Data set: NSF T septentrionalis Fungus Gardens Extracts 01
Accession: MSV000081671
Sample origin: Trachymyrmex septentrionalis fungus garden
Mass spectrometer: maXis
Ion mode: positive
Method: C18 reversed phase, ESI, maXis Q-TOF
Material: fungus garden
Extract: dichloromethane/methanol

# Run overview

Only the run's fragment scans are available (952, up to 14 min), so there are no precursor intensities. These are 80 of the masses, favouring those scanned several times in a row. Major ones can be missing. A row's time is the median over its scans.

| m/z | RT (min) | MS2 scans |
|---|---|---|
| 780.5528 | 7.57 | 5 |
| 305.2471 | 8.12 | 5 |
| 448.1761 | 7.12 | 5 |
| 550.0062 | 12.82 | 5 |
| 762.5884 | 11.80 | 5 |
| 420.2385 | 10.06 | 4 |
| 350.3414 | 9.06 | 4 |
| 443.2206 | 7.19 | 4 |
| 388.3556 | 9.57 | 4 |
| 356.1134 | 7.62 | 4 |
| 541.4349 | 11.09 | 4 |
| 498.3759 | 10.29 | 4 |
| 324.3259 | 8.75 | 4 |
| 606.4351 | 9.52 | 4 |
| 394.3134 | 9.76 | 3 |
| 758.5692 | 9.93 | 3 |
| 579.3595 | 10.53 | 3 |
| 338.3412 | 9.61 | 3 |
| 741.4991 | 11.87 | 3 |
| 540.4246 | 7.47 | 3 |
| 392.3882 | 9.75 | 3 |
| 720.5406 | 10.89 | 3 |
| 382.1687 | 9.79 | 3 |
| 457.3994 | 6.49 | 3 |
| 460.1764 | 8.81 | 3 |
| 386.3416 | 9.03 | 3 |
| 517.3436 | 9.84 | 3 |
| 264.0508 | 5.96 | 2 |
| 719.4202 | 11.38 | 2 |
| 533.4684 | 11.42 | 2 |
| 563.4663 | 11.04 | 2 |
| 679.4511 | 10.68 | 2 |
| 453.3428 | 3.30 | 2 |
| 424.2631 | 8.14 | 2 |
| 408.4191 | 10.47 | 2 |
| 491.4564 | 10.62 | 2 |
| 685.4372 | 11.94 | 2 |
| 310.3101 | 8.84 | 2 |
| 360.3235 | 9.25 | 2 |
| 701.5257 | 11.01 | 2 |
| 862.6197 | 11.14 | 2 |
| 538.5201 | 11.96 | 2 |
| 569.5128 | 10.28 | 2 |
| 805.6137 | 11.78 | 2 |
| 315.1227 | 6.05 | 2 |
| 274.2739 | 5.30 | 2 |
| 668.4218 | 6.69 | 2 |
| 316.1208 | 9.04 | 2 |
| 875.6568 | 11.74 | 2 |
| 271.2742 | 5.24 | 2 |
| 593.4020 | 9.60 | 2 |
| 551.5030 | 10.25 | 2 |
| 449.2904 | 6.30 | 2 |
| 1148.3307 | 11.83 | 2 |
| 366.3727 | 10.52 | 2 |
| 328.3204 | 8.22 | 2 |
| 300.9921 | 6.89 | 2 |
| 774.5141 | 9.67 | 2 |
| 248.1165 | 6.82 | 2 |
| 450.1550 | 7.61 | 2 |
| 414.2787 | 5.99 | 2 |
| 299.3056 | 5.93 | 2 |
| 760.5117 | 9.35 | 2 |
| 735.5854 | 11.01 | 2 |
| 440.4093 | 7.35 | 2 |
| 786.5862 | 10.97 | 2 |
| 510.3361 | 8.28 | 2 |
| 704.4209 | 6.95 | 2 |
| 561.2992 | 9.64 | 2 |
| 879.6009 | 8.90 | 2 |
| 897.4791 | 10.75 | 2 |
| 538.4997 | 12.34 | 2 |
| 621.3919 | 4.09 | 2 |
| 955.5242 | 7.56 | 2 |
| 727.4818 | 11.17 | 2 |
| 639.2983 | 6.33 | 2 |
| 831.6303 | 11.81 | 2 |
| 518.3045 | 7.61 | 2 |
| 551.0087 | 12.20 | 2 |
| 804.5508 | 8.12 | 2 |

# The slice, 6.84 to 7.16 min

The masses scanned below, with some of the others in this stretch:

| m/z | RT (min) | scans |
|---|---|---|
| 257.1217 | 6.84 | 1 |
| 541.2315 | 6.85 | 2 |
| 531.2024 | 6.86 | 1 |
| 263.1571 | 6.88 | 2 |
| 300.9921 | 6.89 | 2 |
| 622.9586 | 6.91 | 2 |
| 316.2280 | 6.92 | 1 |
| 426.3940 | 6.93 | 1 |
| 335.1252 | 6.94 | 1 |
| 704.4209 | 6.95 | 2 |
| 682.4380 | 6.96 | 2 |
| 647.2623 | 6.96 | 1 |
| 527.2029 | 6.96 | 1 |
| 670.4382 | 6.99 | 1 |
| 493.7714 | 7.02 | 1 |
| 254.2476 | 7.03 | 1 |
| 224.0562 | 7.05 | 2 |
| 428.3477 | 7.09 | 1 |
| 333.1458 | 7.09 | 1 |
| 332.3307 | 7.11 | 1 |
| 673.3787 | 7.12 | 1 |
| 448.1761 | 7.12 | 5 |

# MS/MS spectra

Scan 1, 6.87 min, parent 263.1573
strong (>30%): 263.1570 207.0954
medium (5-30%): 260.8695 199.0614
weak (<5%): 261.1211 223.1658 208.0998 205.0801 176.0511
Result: Ion formula probably C15H23N2S+.
Fragment ions: m/z 263.1570 C15H23N2S+ precursor; m/z 207.0954 C11H15N2S+ (C4H8 lost)

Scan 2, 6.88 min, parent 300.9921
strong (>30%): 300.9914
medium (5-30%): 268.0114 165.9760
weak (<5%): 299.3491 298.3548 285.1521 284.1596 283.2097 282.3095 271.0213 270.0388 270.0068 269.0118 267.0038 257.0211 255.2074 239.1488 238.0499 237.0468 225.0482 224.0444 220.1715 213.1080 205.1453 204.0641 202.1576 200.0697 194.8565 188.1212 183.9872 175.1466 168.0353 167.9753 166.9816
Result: The ion is C14H9N2S3+. A better scan would help confirm this.

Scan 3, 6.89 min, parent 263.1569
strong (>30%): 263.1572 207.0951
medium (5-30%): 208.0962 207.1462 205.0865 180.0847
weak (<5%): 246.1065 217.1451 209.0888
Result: Ion formula probably C15H23N2S+.
Fragment ions: m/z 263.1572 C15H23N2S+ precursor; m/z 207.0951 C11H15N2S+ (C4H8 lost); m/z 180.0847 C10H14NS+ (C5H9N lost)

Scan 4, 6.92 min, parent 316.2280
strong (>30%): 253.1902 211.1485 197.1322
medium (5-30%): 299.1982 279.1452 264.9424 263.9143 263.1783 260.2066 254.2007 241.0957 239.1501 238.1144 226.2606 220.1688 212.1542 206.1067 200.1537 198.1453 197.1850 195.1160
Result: Ion formula probably C20H30NO2+. A better scan would help confirm this. Some main peaks are unassigned, so the spectrum may be mixed.

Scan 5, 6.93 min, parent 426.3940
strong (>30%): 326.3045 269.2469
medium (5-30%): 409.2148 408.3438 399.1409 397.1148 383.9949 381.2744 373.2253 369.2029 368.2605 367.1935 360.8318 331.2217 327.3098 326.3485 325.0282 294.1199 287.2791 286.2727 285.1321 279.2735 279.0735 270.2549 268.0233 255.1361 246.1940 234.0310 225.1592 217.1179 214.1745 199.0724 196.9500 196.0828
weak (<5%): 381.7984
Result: Ion formula probably C26H52NO3+.
Fragment ions: m/z 326.3045 C20H40NO2+; m/z 286.2727 C17H36NO2+; m/z 269.2469 C17H33O2+

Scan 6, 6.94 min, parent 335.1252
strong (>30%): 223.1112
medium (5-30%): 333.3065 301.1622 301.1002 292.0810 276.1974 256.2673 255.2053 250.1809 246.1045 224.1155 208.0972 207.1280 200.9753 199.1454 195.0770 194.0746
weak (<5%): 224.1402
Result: Ion formula probably C19H20NaO4+. Possibly formed in the source.
Fragment ions: m/z 223.1112 C16H15O+; m/z 195.0770 C12H12NaO+

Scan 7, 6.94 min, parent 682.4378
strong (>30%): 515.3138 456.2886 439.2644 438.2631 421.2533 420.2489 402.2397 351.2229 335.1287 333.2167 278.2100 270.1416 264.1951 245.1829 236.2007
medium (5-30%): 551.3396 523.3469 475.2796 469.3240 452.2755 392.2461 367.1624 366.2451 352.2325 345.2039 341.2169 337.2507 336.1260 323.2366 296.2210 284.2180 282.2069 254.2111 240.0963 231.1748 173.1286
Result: Ion formula probably C34H60N5O9+. A better scan would help confirm this.
Possible structures for C34H59N5O9 [M+H]+ (probability): 24% Stephensiolide H, CCCCCCCC=CCCCC(=O)NC1C(=O)NC(CO)C(=O)NC(CO)C(=O)NC(C(C)C)C(=O)NC(C(C)CC)C(=O)OC1C; 76% other
Fragment ions: m/z 523.3469 C27H47N4O6+; m/z 475.2796 C26H39N2O6+; m/z 469.3240 C20H45N4O8+; m/z 456.2886 C28H40O5+•; m/z 452.2755 C23H38N3O6+; m/z 439.2644 C19H39N2O9+; m/z 420.2489 C22H34N3O5+; m/z 351.2229 C14H31N4O6+; m/z 345.2039 C19H27N3O3+•; m/z 333.2167 C19H29N2O3+; m/z 323.2366 C23H31O+; m/z 296.2210 C17H30NO3+; m/z 282.2069 C16H28NO3+; m/z 264.1951 C16H26NO2+; m/z 254.2111 C15H28NO2+; m/z 236.2007 C15H26NO+; m/z 231.1748 C16H23O+; m/z 173.1286 C8H17N2O2+

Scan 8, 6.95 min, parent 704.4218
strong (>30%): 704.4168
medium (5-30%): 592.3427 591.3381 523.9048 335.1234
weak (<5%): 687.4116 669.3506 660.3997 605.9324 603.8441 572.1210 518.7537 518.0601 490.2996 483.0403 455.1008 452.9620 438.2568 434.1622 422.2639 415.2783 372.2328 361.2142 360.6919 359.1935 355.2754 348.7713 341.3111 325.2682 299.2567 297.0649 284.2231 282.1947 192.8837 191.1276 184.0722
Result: Ion formula probably C34H59N5NaO9+. This ion alone may not settle the call.
Fragment ions: m/z 704.4168 C34H59N5NaO9+ precursor; m/z 434.1622 C17H25N5NaO7+; m/z 355.2754 C23H35N2O+; m/z 284.2231 C16H30NO3+; m/z 282.1947 C16H25N3Na+; m/z 191.1276 C9H19O4+

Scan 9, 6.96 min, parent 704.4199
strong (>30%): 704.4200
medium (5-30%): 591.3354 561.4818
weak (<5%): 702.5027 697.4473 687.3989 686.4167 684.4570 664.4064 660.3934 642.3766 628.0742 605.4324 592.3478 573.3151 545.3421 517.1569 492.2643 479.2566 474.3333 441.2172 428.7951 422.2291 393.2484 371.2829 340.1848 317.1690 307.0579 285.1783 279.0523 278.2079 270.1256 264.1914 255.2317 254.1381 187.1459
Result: Ion formula probably C34H59N5NaO9+.
Possible structures for C34H59N5O9 [M+Na]+ (probability): 13% Stephensiolide H, CCCCCCCC=CCCCC(=O)NC1C(=O)NC(CO)C(=O)NC(CO)C(=O)NC(C(C)C)C(=O)NC(C(C)CC)C(=O)OC1C; 87% other
Fragment ions: m/z 704.4200 C34H59N5NaO9+ precursor; m/z 664.4064 C34H56N4O9+•; m/z 441.2172 C17H32N5NaO7+•; m/z 371.2829 C24H37NO2+•; m/z 285.1783 C12H26N2NaO4+; m/z 264.1914 C11H26N3O4+; m/z 255.2317 C16H31O2+

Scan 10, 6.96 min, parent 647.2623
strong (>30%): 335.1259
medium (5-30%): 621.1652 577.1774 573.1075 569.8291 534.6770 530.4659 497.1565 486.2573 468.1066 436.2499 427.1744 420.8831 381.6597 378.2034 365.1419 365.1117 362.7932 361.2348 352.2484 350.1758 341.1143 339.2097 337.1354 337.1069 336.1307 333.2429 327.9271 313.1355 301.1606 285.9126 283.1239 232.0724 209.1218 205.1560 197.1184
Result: Ion formula probably C38H40NaO8+. A better scan would help confirm this.
Fragment ions: m/z 497.1565 C28H26NaO7+; m/z 341.1143 C21H18NaO3+; m/z 339.2097 C26H27+; m/z 337.1069 C20H17O5+; m/z 301.1606 C13H26NaO6+; m/z 232.0724 C13H12O4+•; m/z 205.1560 C12H22NaO+

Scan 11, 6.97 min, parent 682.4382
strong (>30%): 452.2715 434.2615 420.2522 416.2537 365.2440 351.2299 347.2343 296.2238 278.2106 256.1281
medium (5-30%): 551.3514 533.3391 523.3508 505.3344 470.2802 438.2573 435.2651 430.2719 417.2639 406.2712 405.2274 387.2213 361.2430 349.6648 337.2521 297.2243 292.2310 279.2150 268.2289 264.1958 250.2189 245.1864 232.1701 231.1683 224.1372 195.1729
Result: Ion C34H60N5O9+, likely [M+H]+ of C34H59N5O9; structure open.
Possible structures for C34H59N5O9 [M+H]+ (probability): 38% Stephensiolide H, CCCCCCCC=CCCCC(=O)NC1C(=O)NC(CO)C(=O)NC(CO)C(=O)NC(C(C)C)C(=O)NC(C(C)CC)C(=O)OC1C; 62% other
Fragment ions: m/z 533.3391 C33H45N2O4+; m/z 470.2802 C18H40N5O9+; m/z 452.2715 C18H38N5O8+; m/z 434.2615 C18H36N5O7+; m/z 430.2719 C26H38O5+•; m/z 420.2522 C24H36O6+•; m/z 417.2639 C25H37O5+; m/z 416.2537 C23H34N3O4+; m/z 405.2274 C23H33O6+; m/z 365.2440 C20H33N2O4+; m/z 361.2430 C16H33N4O5+; m/z 347.2343 C23H29N3+•; m/z 337.2521 C24H33O+; m/z 296.2238 C20H28N2+•; m/z 278.2106 C17H28NO2+; m/z 264.1958 C16H26NO2+; m/z 256.1281 C11H18N3O4+; m/z 245.1864 C12H25N2O3+; m/z 232.1701 C15H22NO+

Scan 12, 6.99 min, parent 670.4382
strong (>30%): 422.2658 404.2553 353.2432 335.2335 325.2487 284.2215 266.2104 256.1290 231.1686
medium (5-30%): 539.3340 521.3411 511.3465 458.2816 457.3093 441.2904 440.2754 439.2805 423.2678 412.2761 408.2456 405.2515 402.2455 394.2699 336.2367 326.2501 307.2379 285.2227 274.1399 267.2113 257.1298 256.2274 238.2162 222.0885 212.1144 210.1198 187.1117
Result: [M+H]+ of C33H59N5O9; a weak lead is Stephensiolide I, CCCCCCCCCCCC(=O)NC1C(=O)NC(CO)C(=O)NC(CO)C(=O)NC(C(C)C)C(=O)NC(C(C)CC)C(=O)OC1C or something close to it. Likely class: Peptidomimetics.
Possible structures for C33H59N5O9 [M+H]+ (probability): 27% Stephensiolide I, CCCCCCCCCCCC(=O)NC1C(=O)NC(CO)C(=O)NC(CO)C(=O)NC(C(C)C)C(=O)NC(C(C)CC)C(=O)OC1C; 73% other
Fragment ions: m/z 539.3340 C28H47N2O8+; m/z 458.2816 C17H40N5O9+; m/z 441.2904 C18H41N4O8+; m/z 440.2754 C22H38N3O6+; m/z 439.2805 C23H39N2O6+; m/z 412.2761 C16H38N5O7+; m/z 408.2456 C16H34N5O7+; m/z 405.2515 C23H35NO5+•; m/z 402.2455 C15H36N3O9+; m/z 394.2699 C21H36N3O4+; m/z 353.2432 C19H33N2O4+; m/z 335.2335 C19H31N2O3+; m/z 325.2487 C18H33N2O3+; m/z 307.2379 C18H31N2O2+; m/z 284.2215 C16H30NO3+; m/z 274.1399 C11H20N3O5+; m/z 266.2104 C16H28NO2+; m/z 256.2274 C15H30NO2+; m/z 256.1290 C11H18N3O4+; m/z 238.2162 C15H28NO+; m/z 212.1144 C8H14N5O2+; m/z 210.1198 C5H16N5O4+; m/z 187.1117 C13H15O+

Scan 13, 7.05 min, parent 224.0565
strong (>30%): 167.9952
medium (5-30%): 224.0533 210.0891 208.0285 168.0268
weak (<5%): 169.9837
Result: The ion is C11H14NS2+. A better scan would help confirm this.

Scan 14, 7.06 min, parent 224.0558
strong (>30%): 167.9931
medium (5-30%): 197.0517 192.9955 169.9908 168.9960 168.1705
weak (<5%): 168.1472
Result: Ion C11H14NS2+, likely [M+H]+ of C11H13NS2; structure open. Likely class: Benzothiazoles. A better scan would help confirm this.
Possible structures for C11H13NS2 [M+H]+ (probability): 17% 2-tert-butylsulfanyl-1,3-benzothiazole, CC(C)(C)Sc1nc2ccccc2s1; 5% Butylcaptax, CCCCSc1nc2ccccc2s1; 3% 2-butan-2-ylsulfanyl-1,3-benzothiazole, CCC(C)Sc1nc2ccccc2s1; 75% other
Fragment ions: m/z 167.9931 C7H6NS2+ (C4H8 lost)

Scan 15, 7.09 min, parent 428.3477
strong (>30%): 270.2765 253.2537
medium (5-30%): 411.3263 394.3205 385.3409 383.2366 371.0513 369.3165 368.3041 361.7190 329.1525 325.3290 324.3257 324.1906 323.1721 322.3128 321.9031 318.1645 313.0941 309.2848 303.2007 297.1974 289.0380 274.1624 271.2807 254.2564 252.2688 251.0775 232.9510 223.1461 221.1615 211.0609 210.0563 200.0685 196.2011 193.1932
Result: Ion formula probably C23H46N3O4+.

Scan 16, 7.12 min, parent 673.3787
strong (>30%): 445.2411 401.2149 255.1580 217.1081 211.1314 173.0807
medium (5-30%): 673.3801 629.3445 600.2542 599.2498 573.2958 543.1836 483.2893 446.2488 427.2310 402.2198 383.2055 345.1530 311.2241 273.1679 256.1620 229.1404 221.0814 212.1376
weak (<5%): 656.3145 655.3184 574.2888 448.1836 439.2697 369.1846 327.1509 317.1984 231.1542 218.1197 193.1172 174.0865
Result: Ion formula probably C34H57O13+. This ion alone may not settle the call.
Fragment ions: m/z 673.3801 C34H57O13+ precursor; m/z 446.2488 C22H38O9+•; m/z 445.2411 C22H37O9+; m/z 439.2697 C24H39O7+; m/z 427.2310 C22H35O8+; m/z 401.2149 C20H33O8+; m/z 383.2055 C20H31O7+; m/z 345.1530 C16H25O8+; m/z 255.1580 C14H23O4+; m/z 221.0814 C12H13O4+; m/z 173.0807 C8H13O4+

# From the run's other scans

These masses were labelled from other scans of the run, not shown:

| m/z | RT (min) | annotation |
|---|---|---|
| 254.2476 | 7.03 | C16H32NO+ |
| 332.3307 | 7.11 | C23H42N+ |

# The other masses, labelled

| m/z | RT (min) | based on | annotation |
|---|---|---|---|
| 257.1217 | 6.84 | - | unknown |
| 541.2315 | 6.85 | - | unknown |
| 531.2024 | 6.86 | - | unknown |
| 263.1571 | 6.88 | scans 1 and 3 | tentatively C15H23N2S+ |
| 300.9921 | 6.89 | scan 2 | probably C14H9N2S3+ |
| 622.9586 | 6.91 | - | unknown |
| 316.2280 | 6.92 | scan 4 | tentatively C20H30NO2+ (the spectrum may be mixed) |
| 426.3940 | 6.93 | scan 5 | tentatively C26H52NO3+ |
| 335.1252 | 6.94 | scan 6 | tentatively C19H20NaO4+ |
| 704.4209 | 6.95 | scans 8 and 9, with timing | probably [M+Na]+ of the molecule that gives 682.4380 (C34H59N5O9) |
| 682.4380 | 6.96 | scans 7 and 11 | probably C34H59N5O9 [M+H]+ |
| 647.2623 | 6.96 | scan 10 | tentatively C38H40NaO8+ |
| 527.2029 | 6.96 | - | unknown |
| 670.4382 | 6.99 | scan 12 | tentatively Stephensiolide I or an isomer, C33H59N5O9 [M+H]+ |
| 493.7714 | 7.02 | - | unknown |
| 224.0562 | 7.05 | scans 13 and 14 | probably C11H13NS2 [M+H]+ |
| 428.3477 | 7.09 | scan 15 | tentatively C23H46N3O4+ |
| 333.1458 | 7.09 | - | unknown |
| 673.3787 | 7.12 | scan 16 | tentatively C34H57O13+ |
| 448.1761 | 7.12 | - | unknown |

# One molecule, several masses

- At 6.96 min, 2 masses probably come from one molecule, C34H59N5O9: 682.4380 [M+H]+ and 704.4209 [M+Na]+.